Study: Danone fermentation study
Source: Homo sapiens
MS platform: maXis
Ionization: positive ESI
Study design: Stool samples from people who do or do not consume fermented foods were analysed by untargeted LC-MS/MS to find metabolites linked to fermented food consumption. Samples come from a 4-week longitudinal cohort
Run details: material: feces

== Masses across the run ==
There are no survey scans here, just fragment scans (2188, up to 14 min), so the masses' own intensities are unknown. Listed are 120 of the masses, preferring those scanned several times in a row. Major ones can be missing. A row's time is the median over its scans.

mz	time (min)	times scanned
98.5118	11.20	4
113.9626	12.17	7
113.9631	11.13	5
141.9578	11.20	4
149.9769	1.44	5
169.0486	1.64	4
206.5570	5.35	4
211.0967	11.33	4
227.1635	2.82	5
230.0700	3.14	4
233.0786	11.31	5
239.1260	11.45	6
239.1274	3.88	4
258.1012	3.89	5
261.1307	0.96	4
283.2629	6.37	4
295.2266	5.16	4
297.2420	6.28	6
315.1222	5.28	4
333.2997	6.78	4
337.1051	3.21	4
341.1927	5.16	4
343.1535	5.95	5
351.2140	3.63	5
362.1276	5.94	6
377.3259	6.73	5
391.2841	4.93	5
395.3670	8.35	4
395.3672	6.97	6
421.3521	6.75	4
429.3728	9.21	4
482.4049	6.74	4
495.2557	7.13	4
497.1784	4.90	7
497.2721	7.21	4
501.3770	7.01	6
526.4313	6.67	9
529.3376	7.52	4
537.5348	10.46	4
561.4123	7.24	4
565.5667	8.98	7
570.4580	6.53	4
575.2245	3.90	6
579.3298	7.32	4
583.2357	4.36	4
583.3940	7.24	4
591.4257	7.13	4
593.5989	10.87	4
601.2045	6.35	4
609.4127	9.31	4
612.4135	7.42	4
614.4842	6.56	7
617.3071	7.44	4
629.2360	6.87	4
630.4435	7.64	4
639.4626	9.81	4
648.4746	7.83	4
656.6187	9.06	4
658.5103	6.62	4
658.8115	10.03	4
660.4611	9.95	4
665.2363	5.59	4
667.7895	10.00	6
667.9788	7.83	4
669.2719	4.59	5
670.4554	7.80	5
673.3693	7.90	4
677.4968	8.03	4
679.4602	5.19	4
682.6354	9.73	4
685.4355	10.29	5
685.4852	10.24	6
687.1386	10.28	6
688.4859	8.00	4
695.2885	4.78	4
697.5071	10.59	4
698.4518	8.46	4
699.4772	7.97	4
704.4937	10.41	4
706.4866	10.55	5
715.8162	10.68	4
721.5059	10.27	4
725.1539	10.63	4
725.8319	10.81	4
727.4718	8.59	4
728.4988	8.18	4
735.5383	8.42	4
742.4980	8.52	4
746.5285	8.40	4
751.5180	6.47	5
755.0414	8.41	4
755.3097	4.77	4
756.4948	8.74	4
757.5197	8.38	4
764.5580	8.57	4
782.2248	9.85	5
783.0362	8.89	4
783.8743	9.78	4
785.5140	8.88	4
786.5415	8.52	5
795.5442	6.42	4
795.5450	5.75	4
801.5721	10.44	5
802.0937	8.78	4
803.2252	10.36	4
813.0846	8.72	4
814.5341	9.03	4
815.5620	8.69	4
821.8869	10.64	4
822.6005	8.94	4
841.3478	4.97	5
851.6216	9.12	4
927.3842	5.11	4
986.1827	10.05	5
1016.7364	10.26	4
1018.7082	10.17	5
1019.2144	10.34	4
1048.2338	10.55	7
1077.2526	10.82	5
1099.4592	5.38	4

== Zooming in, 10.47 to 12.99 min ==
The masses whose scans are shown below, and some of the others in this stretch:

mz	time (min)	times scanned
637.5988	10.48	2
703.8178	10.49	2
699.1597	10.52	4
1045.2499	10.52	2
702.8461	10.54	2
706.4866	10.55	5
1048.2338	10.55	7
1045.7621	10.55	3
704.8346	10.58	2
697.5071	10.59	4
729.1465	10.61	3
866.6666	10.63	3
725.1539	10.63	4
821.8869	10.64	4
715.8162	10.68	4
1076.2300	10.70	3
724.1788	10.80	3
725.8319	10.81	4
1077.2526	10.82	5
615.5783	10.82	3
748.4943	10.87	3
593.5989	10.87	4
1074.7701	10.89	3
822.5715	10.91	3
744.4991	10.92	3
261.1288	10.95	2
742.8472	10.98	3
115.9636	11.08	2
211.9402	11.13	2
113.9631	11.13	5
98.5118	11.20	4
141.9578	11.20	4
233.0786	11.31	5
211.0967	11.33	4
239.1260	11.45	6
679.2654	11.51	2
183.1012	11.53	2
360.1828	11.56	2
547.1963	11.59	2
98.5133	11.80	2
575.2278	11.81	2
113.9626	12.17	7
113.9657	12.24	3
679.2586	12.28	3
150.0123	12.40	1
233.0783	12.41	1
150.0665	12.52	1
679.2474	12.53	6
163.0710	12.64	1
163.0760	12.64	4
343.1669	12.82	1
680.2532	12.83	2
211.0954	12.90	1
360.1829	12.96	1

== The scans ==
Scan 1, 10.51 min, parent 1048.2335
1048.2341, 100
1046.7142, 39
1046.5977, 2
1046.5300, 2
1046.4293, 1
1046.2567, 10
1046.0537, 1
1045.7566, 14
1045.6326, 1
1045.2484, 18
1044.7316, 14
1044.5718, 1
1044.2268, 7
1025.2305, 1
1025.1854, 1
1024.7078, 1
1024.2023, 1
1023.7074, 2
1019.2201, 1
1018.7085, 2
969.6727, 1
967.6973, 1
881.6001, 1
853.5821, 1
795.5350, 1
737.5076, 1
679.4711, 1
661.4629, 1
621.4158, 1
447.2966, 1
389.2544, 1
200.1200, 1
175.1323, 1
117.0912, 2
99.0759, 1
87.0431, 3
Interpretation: Small ions: 117.0912 C6H13O2+, 87.0431 C4H7O2+.

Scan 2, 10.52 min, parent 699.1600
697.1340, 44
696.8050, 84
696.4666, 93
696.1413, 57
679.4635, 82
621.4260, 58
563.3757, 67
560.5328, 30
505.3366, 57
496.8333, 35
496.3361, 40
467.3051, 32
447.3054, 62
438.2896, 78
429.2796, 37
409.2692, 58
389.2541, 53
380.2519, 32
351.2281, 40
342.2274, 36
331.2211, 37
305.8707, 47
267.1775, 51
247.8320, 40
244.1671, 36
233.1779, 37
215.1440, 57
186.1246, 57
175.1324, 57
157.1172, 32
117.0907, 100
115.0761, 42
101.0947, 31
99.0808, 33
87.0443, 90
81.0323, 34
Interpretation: Small ions: 115.0761 C6H11O2+, 99.0808 C6H11O+, 87.0443 C4H7O2+.

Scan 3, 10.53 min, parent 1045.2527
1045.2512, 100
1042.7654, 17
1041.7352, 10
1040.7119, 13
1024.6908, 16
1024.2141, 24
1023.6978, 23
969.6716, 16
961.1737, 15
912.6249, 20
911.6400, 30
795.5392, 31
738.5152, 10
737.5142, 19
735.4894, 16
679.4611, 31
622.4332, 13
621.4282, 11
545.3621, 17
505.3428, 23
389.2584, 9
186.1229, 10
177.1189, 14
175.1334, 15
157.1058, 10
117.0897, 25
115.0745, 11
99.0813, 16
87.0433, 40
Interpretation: Small ions: 99.0813 C6H11O+, 87.0433 C4H7O2+.

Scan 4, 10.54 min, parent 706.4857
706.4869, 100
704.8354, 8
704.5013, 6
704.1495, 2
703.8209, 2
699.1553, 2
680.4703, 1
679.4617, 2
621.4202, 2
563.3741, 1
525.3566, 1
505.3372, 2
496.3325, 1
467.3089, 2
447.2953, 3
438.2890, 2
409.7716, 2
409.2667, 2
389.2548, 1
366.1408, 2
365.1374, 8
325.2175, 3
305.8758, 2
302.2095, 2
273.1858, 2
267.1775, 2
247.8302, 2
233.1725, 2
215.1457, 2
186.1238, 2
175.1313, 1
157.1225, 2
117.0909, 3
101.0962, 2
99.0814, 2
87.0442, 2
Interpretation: Small ions: 157.1225 C9H17O2+, 101.0962 C6H13O+, 87.0442 C4H7O2+.

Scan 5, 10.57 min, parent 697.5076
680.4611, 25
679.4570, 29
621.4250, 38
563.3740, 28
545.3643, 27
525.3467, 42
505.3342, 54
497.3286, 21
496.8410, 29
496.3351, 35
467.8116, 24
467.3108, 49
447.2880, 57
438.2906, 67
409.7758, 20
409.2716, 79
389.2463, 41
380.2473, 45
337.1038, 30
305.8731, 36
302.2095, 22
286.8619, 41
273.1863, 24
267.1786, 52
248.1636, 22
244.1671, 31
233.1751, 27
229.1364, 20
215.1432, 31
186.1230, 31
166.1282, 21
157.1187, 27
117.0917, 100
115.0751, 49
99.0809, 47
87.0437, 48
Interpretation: Small ions: 117.0917 C6H13O2+, 99.0809 C6H11O+, 87.0437 C4H7O2+.

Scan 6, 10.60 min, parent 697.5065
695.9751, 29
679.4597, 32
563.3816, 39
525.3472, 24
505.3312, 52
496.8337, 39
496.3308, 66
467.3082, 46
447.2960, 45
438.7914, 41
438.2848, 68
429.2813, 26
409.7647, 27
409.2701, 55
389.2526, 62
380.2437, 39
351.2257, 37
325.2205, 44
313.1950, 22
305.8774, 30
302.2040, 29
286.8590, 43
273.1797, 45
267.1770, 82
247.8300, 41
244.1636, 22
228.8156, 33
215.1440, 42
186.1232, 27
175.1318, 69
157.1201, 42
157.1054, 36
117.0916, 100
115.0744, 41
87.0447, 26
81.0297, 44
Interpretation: Small ions: 117.0916 C6H13O2+, 87.0447 C4H7O2+.

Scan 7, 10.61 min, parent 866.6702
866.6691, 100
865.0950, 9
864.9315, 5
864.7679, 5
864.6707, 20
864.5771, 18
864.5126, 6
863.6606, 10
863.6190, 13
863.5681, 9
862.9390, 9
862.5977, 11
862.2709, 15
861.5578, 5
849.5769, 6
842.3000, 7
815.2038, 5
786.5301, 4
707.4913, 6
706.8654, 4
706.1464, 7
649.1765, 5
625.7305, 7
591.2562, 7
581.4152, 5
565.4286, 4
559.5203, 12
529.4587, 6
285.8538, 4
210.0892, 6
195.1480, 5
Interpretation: Tentative composition C48H93NNaO10+. Another ion of the same compound would help confirm this.

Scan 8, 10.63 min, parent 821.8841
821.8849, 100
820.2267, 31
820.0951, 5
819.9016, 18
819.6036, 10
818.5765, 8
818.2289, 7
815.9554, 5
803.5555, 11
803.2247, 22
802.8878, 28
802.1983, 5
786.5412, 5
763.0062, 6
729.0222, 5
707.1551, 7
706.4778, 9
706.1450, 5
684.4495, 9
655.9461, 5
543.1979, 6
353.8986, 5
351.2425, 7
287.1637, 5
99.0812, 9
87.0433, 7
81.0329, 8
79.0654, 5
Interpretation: Small ions: 99.0812 C6H11O+, 87.0433 C4H7O2+.

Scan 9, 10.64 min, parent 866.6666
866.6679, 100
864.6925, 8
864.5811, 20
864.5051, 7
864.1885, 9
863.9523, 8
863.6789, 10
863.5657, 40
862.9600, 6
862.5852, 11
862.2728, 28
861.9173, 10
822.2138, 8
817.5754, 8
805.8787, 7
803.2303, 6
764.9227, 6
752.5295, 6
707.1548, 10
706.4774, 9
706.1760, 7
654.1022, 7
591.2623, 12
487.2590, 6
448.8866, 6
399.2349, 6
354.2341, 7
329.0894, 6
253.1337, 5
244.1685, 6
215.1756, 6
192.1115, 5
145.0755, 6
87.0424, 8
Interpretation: Tentative composition C48H93NNaO10+. Another ion of the same compound would help confirm this. Much of the strong signal is not assigned to this ion.

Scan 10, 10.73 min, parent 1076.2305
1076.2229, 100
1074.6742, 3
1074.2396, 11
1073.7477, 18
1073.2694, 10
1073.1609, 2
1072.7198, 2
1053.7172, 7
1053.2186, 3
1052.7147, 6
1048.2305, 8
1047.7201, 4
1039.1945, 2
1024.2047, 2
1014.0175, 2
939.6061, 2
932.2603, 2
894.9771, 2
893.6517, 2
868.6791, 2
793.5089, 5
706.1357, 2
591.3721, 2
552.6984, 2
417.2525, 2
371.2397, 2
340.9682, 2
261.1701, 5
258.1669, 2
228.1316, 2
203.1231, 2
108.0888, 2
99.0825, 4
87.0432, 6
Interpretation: Mass differences fit CO to 1048.2305. Small ions: 87.0432 C4H7O2+.

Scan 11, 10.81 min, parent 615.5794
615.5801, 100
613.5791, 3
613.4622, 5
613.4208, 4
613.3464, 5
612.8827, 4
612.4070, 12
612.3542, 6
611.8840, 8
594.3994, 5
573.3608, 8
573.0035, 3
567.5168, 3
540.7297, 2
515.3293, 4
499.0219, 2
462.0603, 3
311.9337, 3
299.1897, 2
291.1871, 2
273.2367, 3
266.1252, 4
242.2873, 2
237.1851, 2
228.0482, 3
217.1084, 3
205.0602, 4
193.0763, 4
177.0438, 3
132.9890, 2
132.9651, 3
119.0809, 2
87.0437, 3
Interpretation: Tentative composition C38H76N2NaO2+. Another ion of the same compound would help confirm this.

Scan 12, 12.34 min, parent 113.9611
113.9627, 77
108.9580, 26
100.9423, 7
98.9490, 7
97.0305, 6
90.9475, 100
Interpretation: Reads as inorganic or metal-containing ion. Confidence 0.80.

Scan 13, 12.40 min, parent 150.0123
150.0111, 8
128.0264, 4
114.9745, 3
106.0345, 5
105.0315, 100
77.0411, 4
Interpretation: Tentative formulas, best first: C6H4N3S+, score 0.18.

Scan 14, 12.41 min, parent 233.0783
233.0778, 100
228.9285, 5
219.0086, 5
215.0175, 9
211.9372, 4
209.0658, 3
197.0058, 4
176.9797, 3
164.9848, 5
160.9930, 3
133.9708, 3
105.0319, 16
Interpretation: Composition C11H14NaO4+; not identified further. Another ion of the same compound would help confirm this.

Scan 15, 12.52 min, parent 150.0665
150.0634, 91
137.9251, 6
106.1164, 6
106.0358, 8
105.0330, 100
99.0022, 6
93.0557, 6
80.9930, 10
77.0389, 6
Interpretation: Composition C7H8N3O+; not identified further. A better scan would help confirm this.

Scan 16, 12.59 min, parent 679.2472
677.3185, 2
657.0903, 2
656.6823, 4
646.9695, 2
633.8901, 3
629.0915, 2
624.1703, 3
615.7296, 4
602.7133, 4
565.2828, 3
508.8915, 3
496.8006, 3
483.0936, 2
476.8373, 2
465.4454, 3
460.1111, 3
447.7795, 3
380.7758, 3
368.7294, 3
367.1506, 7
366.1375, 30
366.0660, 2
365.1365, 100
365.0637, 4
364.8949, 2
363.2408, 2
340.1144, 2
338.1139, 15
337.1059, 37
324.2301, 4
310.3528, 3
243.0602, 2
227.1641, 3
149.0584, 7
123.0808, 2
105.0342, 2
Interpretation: Tentative composition C35H35N8O5S+. A better scan would help confirm this. Confidence 0.71.
Ranked candidates for C35H34N8O5S [M+H]+:
- [C-]#[N+]C(=Cc1cc2c(s1)-c1ccc(N(C)CCOC(=O)NCc3ccc(COc4nc(N)nc5nc[nH]c45)cc3)cc1C2(C)C)C(=O)OC (0.21)
- COC(=O)C(C#N)=Cc1cc2c(s1)-c1ccc(N(C)CCOC(=O)NCc3ccc(COc4nc(N)nc5nc[nH]c45)cc3)cc1C2(C)C (0.10)
- none of these (0.69)

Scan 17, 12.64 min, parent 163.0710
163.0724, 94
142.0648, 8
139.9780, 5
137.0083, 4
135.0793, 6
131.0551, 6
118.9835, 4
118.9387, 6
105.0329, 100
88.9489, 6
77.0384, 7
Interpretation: No annotation.

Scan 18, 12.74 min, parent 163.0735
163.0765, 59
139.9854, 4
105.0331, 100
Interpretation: C10H11O2+; most likely C10H10O2 as [M+H]+. No structure assigned. Confidence 0.71.
Peak formulas, by exact mass:
- 105.0331 C7H5O+ (C3H6O lost)
- 163.0765 precursor
Ranked candidates for C10H10O2 [M+H]+:
- Benzoylacetone, CC(=O)CC(=O)c1ccccc1 (0.11)
- 1-hexa-1,3,5-triynoxybutan-2-ol, C#CC#CC#COCC(O)CC (0.11)
- 1-(7-methoxycyclohepta-1,3,4,6-tetraen-1-yl)ethanone, COC1=CC=C=CC=C1C(C)=O (0.11)
- 3-methyl-2,4-benzodioxepine, CC1OC=c2ccccc2=CO1 (0.11)
- Allyl benzoate, C=CCOC(=O)c1ccccc1 (0.08)
- none of these (0.48)

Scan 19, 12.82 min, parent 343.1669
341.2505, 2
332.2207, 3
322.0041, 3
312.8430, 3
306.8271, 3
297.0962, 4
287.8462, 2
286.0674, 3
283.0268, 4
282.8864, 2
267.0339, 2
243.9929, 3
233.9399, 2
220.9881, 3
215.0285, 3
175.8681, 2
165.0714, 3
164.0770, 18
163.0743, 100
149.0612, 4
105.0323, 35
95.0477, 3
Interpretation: C19H23N2O4+; most likely C19H22N2O4 as [M+H]+. No structure assigned. A better scan would help confirm this. Confidence 0.76.
Peak formulas, by exact mass:
- 163.0743 C10H11O2+

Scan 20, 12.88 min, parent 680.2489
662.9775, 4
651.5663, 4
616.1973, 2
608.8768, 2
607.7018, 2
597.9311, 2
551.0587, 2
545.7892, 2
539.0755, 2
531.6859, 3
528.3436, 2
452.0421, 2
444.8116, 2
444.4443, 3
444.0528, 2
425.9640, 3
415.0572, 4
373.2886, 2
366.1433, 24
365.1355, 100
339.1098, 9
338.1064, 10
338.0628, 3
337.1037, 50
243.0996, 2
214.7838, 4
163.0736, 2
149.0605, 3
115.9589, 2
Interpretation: Tentative composition C35H35N8O5S+. The selected precursor is its M+1 isotope peak. Confidence 0.65.

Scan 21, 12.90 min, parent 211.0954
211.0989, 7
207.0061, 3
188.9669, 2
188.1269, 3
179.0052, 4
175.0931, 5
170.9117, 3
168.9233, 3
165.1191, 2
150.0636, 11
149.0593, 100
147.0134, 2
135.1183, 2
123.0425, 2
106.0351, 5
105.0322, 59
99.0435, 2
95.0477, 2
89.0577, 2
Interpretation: Likely 2-(2-Hydroxyethoxy)ethyl benzoate, O=C(OCCOCCO)c1ccccc1 (C11H14O4, [M+H]+). A better scan would help confirm this. Confidence 0.72.
Peak formulas, by exact mass:
- 149.0593 C9H9O2+ (*CCOC(=O)c1ccccc1)
Ranked candidates for C11H14O4 [M+H]+:
- 2-(2-Hydroxyethoxy)ethyl benzoate, O=C(OCCOCCO)c1ccccc1 (0.72)
- none of these (0.28)

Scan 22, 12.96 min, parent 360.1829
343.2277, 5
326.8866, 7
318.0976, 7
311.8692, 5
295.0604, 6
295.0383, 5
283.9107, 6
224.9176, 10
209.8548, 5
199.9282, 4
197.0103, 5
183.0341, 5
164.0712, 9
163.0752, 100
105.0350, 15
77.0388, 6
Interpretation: [M+NH4]+ of C20H22O5; probably Di(propylene glycol) dibenzoate, CC(COCC(C)OC(=O)c1ccccc1)OC(=O)c1ccccc1 or a near isomer. A better scan would help confirm this. Confidence 0.78.
Peak formulas, by exact mass:
- 77.0388 C6H5+
- 163.0752 C10H11O2+
- 164.0712 C9H10NO2+
Ranked candidates for C20H22O5 [M+NH4]+:
- Di(propylene glycol) dibenzoate, CC(COCC(C)OC(=O)c1ccccc1)OC(=O)c1ccccc1 (0.46)
- 2-(2-benzoyloxypropoxy)propyl benzoate, CC(COC(=O)c1ccccc1)OCC(C)OC(=O)c1ccccc1 (0.19)
- 2-(1-benzoyloxypropan-2-yloxy)propyl benzoate, CC(COC(=O)c1ccccc1)OC(C)COC(=O)c1ccccc1 (0.09)
- 3-(3-benzoyloxypropoxy)propyl benzoate, O=C(OCCCOCCCOC(=O)c1ccccc1)c1ccccc1 (0.08)
- none of these (0.18)

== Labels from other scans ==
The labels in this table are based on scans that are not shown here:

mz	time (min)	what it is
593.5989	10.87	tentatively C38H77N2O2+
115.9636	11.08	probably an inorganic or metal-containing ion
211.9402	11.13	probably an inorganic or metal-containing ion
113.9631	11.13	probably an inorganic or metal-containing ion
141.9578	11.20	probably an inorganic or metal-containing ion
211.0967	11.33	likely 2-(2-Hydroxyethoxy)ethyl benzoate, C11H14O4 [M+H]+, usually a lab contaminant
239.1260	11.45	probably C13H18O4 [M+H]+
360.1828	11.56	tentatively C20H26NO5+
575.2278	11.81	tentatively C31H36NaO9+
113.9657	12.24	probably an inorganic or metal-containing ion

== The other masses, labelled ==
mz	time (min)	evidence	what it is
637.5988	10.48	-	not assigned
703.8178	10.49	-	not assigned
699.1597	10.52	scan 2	not assigned
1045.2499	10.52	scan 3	not assigned
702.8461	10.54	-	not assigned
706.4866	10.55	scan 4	not assigned
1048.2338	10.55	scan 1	not assigned
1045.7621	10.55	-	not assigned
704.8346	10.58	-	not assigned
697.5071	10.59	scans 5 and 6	not assigned
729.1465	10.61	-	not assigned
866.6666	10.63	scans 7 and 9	tentatively C48H93NNaO10+
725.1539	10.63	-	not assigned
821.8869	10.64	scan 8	not assigned
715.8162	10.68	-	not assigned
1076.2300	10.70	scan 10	not assigned
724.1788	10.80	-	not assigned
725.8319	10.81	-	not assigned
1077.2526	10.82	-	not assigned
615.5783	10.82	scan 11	tentatively C38H76N2NaO2+
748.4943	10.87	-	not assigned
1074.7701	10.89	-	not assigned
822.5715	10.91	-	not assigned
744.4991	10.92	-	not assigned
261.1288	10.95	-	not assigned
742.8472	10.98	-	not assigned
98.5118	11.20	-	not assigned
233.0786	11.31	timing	probably [M+Na]+ of the molecule that gives 211.0967 (likely 2-(2-Hydroxyethoxy)ethyl benzoate), usually a lab contaminant
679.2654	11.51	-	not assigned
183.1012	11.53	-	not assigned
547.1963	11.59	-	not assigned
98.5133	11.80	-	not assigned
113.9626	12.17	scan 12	probably an inorganic or metal-containing ion
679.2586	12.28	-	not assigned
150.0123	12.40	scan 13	not assigned
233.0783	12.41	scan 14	probably C11H14NaO4+
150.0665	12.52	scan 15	probably C7H8N3O+
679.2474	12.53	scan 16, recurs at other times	tentatively C35H35N8O5S+ (perhaps background, or a peak's tail)
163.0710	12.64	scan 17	not assigned
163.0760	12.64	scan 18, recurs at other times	probably C10H10O2 [M+H]+ (perhaps background, or a peak's tail)
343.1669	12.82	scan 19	probably C19H22N2O4 [M+H]+
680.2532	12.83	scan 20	perhaps an isotope peak of C35H35N8O5S+
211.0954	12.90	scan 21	likely 2-(2-Hydroxyethoxy)ethyl benzoate, C11H14O4 [M+H]+, usually a lab contaminant
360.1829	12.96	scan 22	likely Di(propylene glycol) dibenzoate or an isomer, C20H22O5 [M+NH4]+, usually a lab contaminant

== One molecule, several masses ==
- At 11.33 min, 2 masses probably come from one molecule, likely 2-(2-Hydroxyethoxy)ethyl benzoate (C11H14O4), usually a lab contaminant: 211.0967 [M+H]+ and 233.0786 [M+Na]+.